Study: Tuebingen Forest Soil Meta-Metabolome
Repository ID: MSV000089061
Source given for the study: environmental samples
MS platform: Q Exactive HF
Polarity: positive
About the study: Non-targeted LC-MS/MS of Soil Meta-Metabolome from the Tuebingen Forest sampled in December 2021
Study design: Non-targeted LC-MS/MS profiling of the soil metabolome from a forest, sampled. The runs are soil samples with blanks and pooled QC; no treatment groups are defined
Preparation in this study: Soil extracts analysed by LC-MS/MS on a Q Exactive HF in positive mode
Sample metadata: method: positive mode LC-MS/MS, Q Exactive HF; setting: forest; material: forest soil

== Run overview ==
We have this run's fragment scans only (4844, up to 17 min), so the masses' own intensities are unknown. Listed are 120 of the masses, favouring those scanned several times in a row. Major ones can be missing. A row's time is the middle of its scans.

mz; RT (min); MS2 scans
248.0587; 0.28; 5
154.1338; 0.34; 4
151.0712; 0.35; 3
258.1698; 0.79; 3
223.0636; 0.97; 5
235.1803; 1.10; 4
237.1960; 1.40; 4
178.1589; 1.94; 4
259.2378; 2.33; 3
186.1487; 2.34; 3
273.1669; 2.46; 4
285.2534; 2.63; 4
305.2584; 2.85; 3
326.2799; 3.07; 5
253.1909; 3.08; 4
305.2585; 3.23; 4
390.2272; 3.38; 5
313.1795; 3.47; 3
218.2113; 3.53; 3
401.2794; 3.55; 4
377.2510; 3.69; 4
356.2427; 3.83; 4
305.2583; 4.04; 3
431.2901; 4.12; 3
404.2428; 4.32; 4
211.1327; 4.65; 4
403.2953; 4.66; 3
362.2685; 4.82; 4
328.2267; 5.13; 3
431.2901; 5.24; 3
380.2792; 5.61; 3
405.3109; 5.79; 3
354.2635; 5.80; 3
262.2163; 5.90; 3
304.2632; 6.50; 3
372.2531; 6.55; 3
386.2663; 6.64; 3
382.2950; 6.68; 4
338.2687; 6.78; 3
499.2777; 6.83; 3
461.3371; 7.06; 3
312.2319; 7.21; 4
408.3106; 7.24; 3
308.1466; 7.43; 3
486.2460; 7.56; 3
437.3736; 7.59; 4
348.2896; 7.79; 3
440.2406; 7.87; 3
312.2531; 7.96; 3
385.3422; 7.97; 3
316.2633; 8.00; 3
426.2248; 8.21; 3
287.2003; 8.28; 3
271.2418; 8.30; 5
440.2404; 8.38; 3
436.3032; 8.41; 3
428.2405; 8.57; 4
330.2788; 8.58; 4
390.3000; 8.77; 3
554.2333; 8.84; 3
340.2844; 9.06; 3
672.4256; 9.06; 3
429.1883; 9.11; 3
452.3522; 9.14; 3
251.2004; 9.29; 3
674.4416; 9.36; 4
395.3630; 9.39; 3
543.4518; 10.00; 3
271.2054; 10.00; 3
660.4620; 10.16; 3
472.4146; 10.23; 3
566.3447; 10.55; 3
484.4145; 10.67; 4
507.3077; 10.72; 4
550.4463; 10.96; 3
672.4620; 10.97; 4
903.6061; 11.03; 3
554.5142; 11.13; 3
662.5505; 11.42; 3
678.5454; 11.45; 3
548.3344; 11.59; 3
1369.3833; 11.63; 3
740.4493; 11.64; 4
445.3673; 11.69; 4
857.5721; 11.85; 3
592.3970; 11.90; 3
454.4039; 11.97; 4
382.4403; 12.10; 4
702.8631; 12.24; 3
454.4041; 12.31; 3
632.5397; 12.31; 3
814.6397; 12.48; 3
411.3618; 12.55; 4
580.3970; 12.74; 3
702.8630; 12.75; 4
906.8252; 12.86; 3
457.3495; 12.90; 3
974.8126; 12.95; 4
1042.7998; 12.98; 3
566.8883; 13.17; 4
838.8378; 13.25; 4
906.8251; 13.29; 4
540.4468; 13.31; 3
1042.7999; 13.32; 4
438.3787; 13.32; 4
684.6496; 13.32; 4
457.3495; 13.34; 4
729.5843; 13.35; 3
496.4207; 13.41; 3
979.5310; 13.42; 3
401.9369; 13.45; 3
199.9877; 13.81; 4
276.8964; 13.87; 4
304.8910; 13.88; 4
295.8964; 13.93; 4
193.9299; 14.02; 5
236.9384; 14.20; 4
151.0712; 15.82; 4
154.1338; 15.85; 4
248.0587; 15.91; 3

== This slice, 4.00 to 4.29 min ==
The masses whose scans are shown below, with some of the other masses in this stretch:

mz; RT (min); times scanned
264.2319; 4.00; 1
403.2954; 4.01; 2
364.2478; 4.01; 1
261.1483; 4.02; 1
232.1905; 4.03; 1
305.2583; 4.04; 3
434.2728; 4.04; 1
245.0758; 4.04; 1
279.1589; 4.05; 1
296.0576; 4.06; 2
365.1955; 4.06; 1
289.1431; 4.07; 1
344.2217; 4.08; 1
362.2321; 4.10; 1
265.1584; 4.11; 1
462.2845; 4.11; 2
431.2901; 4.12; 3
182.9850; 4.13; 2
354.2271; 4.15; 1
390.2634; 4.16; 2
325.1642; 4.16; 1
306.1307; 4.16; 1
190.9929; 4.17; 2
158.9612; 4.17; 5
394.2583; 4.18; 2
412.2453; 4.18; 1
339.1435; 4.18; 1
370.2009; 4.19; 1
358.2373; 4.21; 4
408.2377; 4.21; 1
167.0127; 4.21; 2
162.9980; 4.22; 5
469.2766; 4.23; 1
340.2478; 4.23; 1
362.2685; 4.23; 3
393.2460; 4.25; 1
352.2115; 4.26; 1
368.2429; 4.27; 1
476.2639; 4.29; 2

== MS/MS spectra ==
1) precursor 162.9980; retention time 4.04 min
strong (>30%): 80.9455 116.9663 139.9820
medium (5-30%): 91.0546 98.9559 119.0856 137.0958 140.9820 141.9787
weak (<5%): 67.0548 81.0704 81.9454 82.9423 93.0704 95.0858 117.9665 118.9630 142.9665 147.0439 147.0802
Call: Likely inorganic or metal-containing ion.

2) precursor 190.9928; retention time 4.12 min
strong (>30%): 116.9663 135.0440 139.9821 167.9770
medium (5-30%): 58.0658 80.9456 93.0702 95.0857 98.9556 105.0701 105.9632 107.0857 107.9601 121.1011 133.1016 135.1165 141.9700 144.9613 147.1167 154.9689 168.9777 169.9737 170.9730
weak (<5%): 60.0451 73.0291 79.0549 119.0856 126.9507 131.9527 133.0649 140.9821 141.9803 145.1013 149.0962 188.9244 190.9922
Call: Likely inorganic or metal-containing ion.

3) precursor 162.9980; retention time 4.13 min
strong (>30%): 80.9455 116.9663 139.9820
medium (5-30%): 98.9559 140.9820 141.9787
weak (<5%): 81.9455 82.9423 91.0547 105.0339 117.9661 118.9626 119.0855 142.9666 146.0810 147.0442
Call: Likely inorganic or metal-containing ion.

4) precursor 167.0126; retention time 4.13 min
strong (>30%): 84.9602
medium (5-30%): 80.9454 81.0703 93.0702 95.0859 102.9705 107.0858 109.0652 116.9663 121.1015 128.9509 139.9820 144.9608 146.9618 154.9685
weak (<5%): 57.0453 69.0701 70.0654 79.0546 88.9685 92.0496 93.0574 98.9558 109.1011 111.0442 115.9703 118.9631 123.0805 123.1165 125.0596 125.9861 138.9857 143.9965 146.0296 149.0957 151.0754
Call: Likely inorganic or metal-containing ion. A better scan would help confirm this.

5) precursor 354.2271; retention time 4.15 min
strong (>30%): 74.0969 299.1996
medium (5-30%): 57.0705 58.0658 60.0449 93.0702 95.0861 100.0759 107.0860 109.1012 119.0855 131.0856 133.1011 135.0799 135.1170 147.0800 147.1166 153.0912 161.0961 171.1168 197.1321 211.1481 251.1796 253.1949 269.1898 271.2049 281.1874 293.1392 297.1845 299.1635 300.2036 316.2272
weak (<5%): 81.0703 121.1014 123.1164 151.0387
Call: Best ion formula, uncertain: C19H32NO5+.
Peaks: m/z 57.0705 C4H9+; m/z 81.0703 C6H9+; m/z 93.0702 C7H9+; m/z 95.0861 C7H11+; m/z 107.0860 C8H11+; m/z 109.1012 C8H13+; m/z 119.0855 C9H11+; m/z 135.0799 C9H11O+; m/z 147.0800 C10H11O+; m/z 151.0387 C8H7O3+; m/z 153.0912 C9H13O2+; m/z 161.0961 C11H13O+ loss of C8H19NO4; m/z 171.1168 C13H15+; m/z 211.1481 C16H19+

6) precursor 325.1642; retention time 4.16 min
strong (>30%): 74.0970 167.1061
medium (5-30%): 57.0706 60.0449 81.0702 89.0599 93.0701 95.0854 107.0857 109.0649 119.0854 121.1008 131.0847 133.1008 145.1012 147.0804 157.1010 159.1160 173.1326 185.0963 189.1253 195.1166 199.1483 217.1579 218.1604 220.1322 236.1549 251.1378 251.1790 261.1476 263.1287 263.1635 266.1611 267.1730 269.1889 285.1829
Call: The ion is C17H25O6+. This ion alone may not settle the call. Much of the strong signal is not assigned to this ion.

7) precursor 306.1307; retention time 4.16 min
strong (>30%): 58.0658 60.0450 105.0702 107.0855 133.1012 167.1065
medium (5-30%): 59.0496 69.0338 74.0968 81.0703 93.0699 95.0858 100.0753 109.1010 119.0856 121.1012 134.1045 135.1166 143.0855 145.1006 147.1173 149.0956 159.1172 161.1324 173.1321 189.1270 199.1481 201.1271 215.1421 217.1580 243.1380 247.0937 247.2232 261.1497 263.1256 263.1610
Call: Mass differences fit HNCO to 263.1256. Fragments with one fitting formula: 143.0855 C11H11+, 119.0856 C9H11+, 109.1010 C8H13+, 107.0855 C8H11+, 105.0702 C8H9+, 100.0753 C5H10NO+, 95.0858 C7H11+, 93.0699 C7H9+, 81.0703 C6H9+, 74.0968 C4H12N+, 69.0338 C4H5O+, 59.0496 C3H7O+. Formula: undetermined. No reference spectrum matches.

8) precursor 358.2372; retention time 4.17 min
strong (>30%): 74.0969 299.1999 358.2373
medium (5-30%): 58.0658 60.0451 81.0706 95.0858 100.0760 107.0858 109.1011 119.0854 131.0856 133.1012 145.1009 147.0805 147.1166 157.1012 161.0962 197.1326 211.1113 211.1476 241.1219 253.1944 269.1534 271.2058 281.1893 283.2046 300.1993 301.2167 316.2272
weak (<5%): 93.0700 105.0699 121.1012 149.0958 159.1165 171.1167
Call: Best ion formula, uncertain: C22H32NO3+.
Peaks: m/z 58.0658 C3H8N+; m/z 60.0451 C2H6NO+; m/z 74.0969 C4H12N+; m/z 81.0706 C6H9+; m/z 93.0700 C7H9+; m/z 95.0858 C7H11+; m/z 100.0760 C5H10NO+; m/z 105.0699 C8H9+; m/z 107.0858 C8H11+; m/z 109.1011 C8H13+; m/z 119.0854 C9H11+; m/z 147.0805 C10H11O+; m/z 149.0958 C10H13O+; m/z 157.1012 C12H13+; m/z 161.0962 C11H13O+ loss of C11H19NO2; m/z 171.1167 C13H15+ loss of C9H17NO3; m/z 197.1326 C15H17+ loss of C7H15NO3; m/z 211.1113 C15H15O+ loss of C7H17NO2; m/z 211.1476 C16H19+ loss of C6H13NO3; m/z 241.1219 C16H17O2+ loss of C6H15NO; m/z 253.1944 C19H25+ loss of C3H7NO3; m/z 269.1534 C18H21O2+ loss of C4H11NO; m/z 271.2058 C19H27O+ loss of C3H5NO2; m/z 281.1893 C20H25O+ loss of C2H7NO2; m/z 299.1999 C20H27O2+ loss of C2H5NO; m/z 301.2167 C20H29O2+ loss of C2H3NO; m/z 316.2272 C20H30NO2+ loss of C2H2O; m/z 358.2373 precursor

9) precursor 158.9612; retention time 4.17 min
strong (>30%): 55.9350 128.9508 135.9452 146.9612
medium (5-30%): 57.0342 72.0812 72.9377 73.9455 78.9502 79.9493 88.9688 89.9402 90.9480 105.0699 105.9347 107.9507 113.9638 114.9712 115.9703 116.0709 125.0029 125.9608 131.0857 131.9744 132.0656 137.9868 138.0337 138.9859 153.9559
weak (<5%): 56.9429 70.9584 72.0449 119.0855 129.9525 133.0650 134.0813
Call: Likely inorganic or metal-containing ion.

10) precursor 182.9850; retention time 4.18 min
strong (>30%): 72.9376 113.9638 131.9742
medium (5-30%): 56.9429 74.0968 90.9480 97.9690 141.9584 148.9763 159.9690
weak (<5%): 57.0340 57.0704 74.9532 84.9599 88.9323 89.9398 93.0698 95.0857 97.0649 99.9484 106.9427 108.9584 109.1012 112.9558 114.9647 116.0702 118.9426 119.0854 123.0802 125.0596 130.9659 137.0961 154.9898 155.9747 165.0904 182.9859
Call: Likely inorganic or metal-containing ion.

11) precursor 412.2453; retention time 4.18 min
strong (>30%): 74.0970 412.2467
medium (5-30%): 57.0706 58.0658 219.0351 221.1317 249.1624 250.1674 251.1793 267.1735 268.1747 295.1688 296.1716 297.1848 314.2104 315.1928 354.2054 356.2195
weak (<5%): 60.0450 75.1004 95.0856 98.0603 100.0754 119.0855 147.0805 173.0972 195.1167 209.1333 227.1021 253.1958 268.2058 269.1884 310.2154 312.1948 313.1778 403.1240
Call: The ion is C23H35NNaO4+. This ion alone may not settle the call.
Peaks: m/z 57.0706 C4H9+; m/z 58.0658 C3H8N+; m/z 60.0450 C2H6NO+; m/z 74.0970 C4H12N+; m/z 95.0856 C7H11+; m/z 98.0603 C5H8NO+; m/z 119.0855 C9H11+; m/z 195.1167 C15H15+; m/z 209.1333 C16H17+; m/z 221.1317 C17H17+; m/z 251.1793 C19H23+; m/z 267.1735 C19H23O+; m/z 269.1884 C17H26NaO+ loss of C6H9NO3; m/z 295.1688 C20H23O2+; m/z 297.1848 C20H25O2+; m/z 315.1928 C18H28NaO3+ loss of C5H7NO; m/z 356.2195 C20H31NNaO3+ loss of C3H4O; m/z 412.2467 precursor

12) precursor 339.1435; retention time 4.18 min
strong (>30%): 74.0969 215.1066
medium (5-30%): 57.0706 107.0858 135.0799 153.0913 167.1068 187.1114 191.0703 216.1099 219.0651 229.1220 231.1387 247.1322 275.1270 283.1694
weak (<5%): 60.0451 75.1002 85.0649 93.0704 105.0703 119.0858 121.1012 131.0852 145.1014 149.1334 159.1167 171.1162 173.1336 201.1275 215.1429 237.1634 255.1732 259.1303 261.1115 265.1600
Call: C17H23O7+; most likely C17H22O7 as [M+H]+. No structure assigned. Much of the strong signal is not assigned to this ion.

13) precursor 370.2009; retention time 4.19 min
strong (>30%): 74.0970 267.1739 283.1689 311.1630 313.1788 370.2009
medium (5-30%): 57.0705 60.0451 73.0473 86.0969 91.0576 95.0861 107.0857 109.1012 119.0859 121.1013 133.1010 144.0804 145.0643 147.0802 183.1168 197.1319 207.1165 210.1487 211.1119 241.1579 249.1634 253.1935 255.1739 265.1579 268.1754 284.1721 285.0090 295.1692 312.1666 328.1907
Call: Best ion formula, uncertain: C22H28NO4+. This ion alone may not settle the call.
Peaks: m/z 57.0705 C4H9+; m/z 60.0451 C2H6NO+; m/z 74.0970 C4H12N+; m/z 86.0969 C5H12N+; m/z 95.0861 C7H11+; m/z 107.0857 C8H11+; m/z 109.1012 C8H13+; m/z 119.0859 C9H11+; m/z 144.0804 C10H10N+; m/z 145.0643 C10H9O+; m/z 147.0802 C10H11O+; m/z 183.1168 C14H15+ loss of C8H13NO4; m/z 197.1319 C15H17+ loss of C7H11NO4; m/z 207.1165 C16H15+ loss of C6H13NO4; m/z 210.1487 C12H20NO2+ loss of C10H8O2; m/z 211.1119 C15H15O+ loss of C7H13NO3; m/z 241.1579 C17H21O+ loss of C5H7NO3; m/z 249.1634 C19H21+ loss of C3H7NO4; m/z 255.1739 C18H23O+ loss of C4H5NO3; m/z 265.1579 C19H21O+ loss of C3H7NO3; m/z 267.1739 C19H23O+ loss of C3H5NO3; m/z 283.1689 C19H23O2+ loss of C3H5NO2; m/z 295.1692 C20H23O2+ loss of C2H5NO2; m/z 328.1907 C20H26NO3+ loss of C2H2O; m/z 370.2009 precursor

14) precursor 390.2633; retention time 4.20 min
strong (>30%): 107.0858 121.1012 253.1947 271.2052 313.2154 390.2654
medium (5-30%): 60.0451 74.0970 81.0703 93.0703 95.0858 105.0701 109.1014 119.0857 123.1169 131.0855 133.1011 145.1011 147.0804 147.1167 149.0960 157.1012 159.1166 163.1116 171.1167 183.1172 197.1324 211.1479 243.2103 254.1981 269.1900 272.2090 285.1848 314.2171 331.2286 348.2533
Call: The ion is C23H36NO4+.
Peaks: m/z 60.0451 C2H6NO+; m/z 74.0970 C4H12N+; m/z 81.0703 C6H9+; m/z 93.0703 C7H9+; m/z 95.0858 C7H11+; m/z 105.0701 C8H9+; m/z 107.0858 C8H11+; m/z 109.1014 C8H13+; m/z 119.0857 C9H11+; m/z 147.0804 C10H11O+; m/z 149.0960 C10H13O+; m/z 157.1012 C12H13+; m/z 163.1116 C11H15O+; m/z 171.1167 C13H15+; m/z 183.1172 C14H15+; m/z 197.1324 C15H17+ loss of C8H19NO4; m/z 211.1479 C16H19+ loss of C7H17NO4; m/z 243.2103 C18H27+ loss of C5H9NO4; m/z 253.1947 C19H25+ loss of C4H11NO4; m/z 269.1900 C19H25O+ loss of C4H11NO3; m/z 271.2052 C19H27O+ loss of C4H9NO3; m/z 285.1848 C19H25O2+ loss of C4H11NO2; m/z 313.2154 C21H29O2+ loss of C2H7NO2; m/z 348.2533 C21H34NO3+ loss of C2H2O; m/z 390.2654 precursor

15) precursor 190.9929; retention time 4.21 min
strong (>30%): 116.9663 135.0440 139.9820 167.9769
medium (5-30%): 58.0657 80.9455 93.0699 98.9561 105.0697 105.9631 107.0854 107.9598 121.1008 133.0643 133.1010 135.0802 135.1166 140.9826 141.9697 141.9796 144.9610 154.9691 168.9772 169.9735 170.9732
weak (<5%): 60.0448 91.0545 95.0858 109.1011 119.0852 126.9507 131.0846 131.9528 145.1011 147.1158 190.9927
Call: Likely inorganic or metal-containing ion.

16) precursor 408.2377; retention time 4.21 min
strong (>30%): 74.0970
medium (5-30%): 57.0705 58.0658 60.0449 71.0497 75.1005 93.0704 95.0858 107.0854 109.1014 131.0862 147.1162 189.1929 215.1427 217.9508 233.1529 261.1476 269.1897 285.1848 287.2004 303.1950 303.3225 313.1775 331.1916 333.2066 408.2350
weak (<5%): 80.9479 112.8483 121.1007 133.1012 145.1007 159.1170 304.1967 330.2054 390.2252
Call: The ion is C22H34NO6+.
Peaks: m/z 57.0705 C4H9+; m/z 58.0658 C3H8N+; m/z 60.0449 C2H6NO+; m/z 71.0497 C4H7O+; m/z 74.0970 C4H12N+; m/z 93.0704 C7H9+; m/z 95.0858 C7H11+; m/z 107.0854 C8H11+; m/z 109.1014 C8H13+; m/z 215.1427 C15H19O+ loss of C7H15NO5; m/z 233.1529 C15H21O2+ loss of C7H13NO4; m/z 261.1476 C16H21O3+ loss of C6H13NO3; m/z 269.1897 C19H25O+ loss of C3H9NO5; m/z 285.1848 C19H25O2+ loss of C3H9NO4; m/z 287.2004 C19H27O2+ loss of C3H7NO4; m/z 303.1950 C19H27O3+ loss of C3H7NO3; m/z 333.2066 C20H29O4+ loss of C2H5NO2; m/z 408.2350 precursor

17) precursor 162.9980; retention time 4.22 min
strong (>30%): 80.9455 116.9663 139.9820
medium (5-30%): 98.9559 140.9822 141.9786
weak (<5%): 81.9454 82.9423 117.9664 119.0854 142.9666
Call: Likely inorganic or metal-containing ion.

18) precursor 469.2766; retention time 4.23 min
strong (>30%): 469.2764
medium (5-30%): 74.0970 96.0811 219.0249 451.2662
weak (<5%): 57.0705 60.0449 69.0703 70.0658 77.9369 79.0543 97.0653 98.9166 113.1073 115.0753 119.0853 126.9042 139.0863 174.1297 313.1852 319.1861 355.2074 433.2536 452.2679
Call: [M+H]+ of C21H36N6O6, probably O=C(O)CCCCCNc1nc(NCCCCCC(=O)O)nc(NCCCCCC(=O)O)n1.
Structure candidates for C21H36N6O6 [M+H]+, most likely first: O=C(O)CCCCCNc1nc(NCCCCCC(=O)O)nc(NCCCCCC(=O)O)n1 (72%); not listed (28%)
Peaks: m/z 57.0705 C4H9+; m/z 60.0449 C2H6NO+; m/z 69.0703 C5H9+; m/z 70.0658 C4H8N+; m/z 74.0970 C4H12N+; m/z 79.0543 C6H7+; m/z 96.0811 C6H10N+; m/z 97.0653 C6H9O+; m/z 113.1073 C6H13N2+; m/z 115.0753 C6H11O2+; m/z 119.0853 C9H11+; m/z 139.0863 C7H11N2O+; m/z 319.1861 C14H27N2O6+ loss of C7H10N4; m/z 451.2662 C21H35N6O5+ loss of H2O; m/z 469.2764 precursor

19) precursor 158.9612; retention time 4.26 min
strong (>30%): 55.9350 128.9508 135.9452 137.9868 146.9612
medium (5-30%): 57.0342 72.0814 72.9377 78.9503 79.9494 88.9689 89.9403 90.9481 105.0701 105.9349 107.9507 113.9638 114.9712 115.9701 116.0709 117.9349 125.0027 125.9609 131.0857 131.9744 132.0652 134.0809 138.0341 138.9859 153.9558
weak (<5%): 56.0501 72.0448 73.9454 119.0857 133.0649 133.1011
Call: Likely inorganic or metal-containing ion.

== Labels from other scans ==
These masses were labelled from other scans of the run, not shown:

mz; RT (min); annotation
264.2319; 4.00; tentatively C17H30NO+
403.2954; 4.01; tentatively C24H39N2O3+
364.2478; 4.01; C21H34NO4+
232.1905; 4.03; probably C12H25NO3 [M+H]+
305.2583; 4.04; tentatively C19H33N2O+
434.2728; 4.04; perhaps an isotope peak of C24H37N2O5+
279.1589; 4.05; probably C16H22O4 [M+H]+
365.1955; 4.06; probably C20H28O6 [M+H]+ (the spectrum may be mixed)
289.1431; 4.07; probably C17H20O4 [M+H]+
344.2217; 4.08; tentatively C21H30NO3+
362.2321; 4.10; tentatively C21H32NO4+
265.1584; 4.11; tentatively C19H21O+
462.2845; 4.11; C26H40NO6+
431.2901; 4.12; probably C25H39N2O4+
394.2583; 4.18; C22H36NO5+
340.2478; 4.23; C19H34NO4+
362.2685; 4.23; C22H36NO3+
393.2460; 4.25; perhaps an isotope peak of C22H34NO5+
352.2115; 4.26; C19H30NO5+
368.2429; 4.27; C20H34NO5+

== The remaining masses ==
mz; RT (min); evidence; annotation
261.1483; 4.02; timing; probably [M+H-H2O]+ of the molecule that gives 279.1589 (C16H22O4)
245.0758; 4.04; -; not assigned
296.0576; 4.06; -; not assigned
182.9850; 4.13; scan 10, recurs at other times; probably an inorganic or metal-containing ion (perhaps background, or a peak's tail)
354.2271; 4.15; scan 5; tentatively C19H32NO5+
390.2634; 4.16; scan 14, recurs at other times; C23H36NO4+ (perhaps background, or a peak's tail)
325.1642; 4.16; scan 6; probably C17H25O6+ (the spectrum may be mixed)
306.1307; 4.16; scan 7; not assigned
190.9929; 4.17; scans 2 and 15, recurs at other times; probably an inorganic or metal-containing ion (perhaps background, or a peak's tail)
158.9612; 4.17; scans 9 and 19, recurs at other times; probably an inorganic or metal-containing ion (perhaps background, or a peak's tail)
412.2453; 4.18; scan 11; probably C23H35NNaO4+
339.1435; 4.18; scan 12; probably C17H22O7 [M+H]+ (the spectrum may be mixed)
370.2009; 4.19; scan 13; tentatively C22H28NO4+
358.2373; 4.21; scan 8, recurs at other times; tentatively C22H32NO3+ (perhaps background, or a peak's tail)
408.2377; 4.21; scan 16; C22H34NO6+
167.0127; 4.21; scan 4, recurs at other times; probably an inorganic or metal-containing ion (perhaps background, or a peak's tail)
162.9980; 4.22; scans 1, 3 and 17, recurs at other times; probably an inorganic or metal-containing ion (perhaps background, or a peak's tail)
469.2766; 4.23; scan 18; likely O=C(O)CCCCCNc1nc(NCCCCCC(=O)O)nc(NCCCCCC(=O)O)n1, C21H36N6O6 [M+H]+, usually a lab contaminant
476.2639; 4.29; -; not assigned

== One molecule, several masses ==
- At 4.05 min, 2 masses probably come from one molecule, C16H22O4: 279.1589 [M+H]+ and 261.1483 [M+H-H2O]+.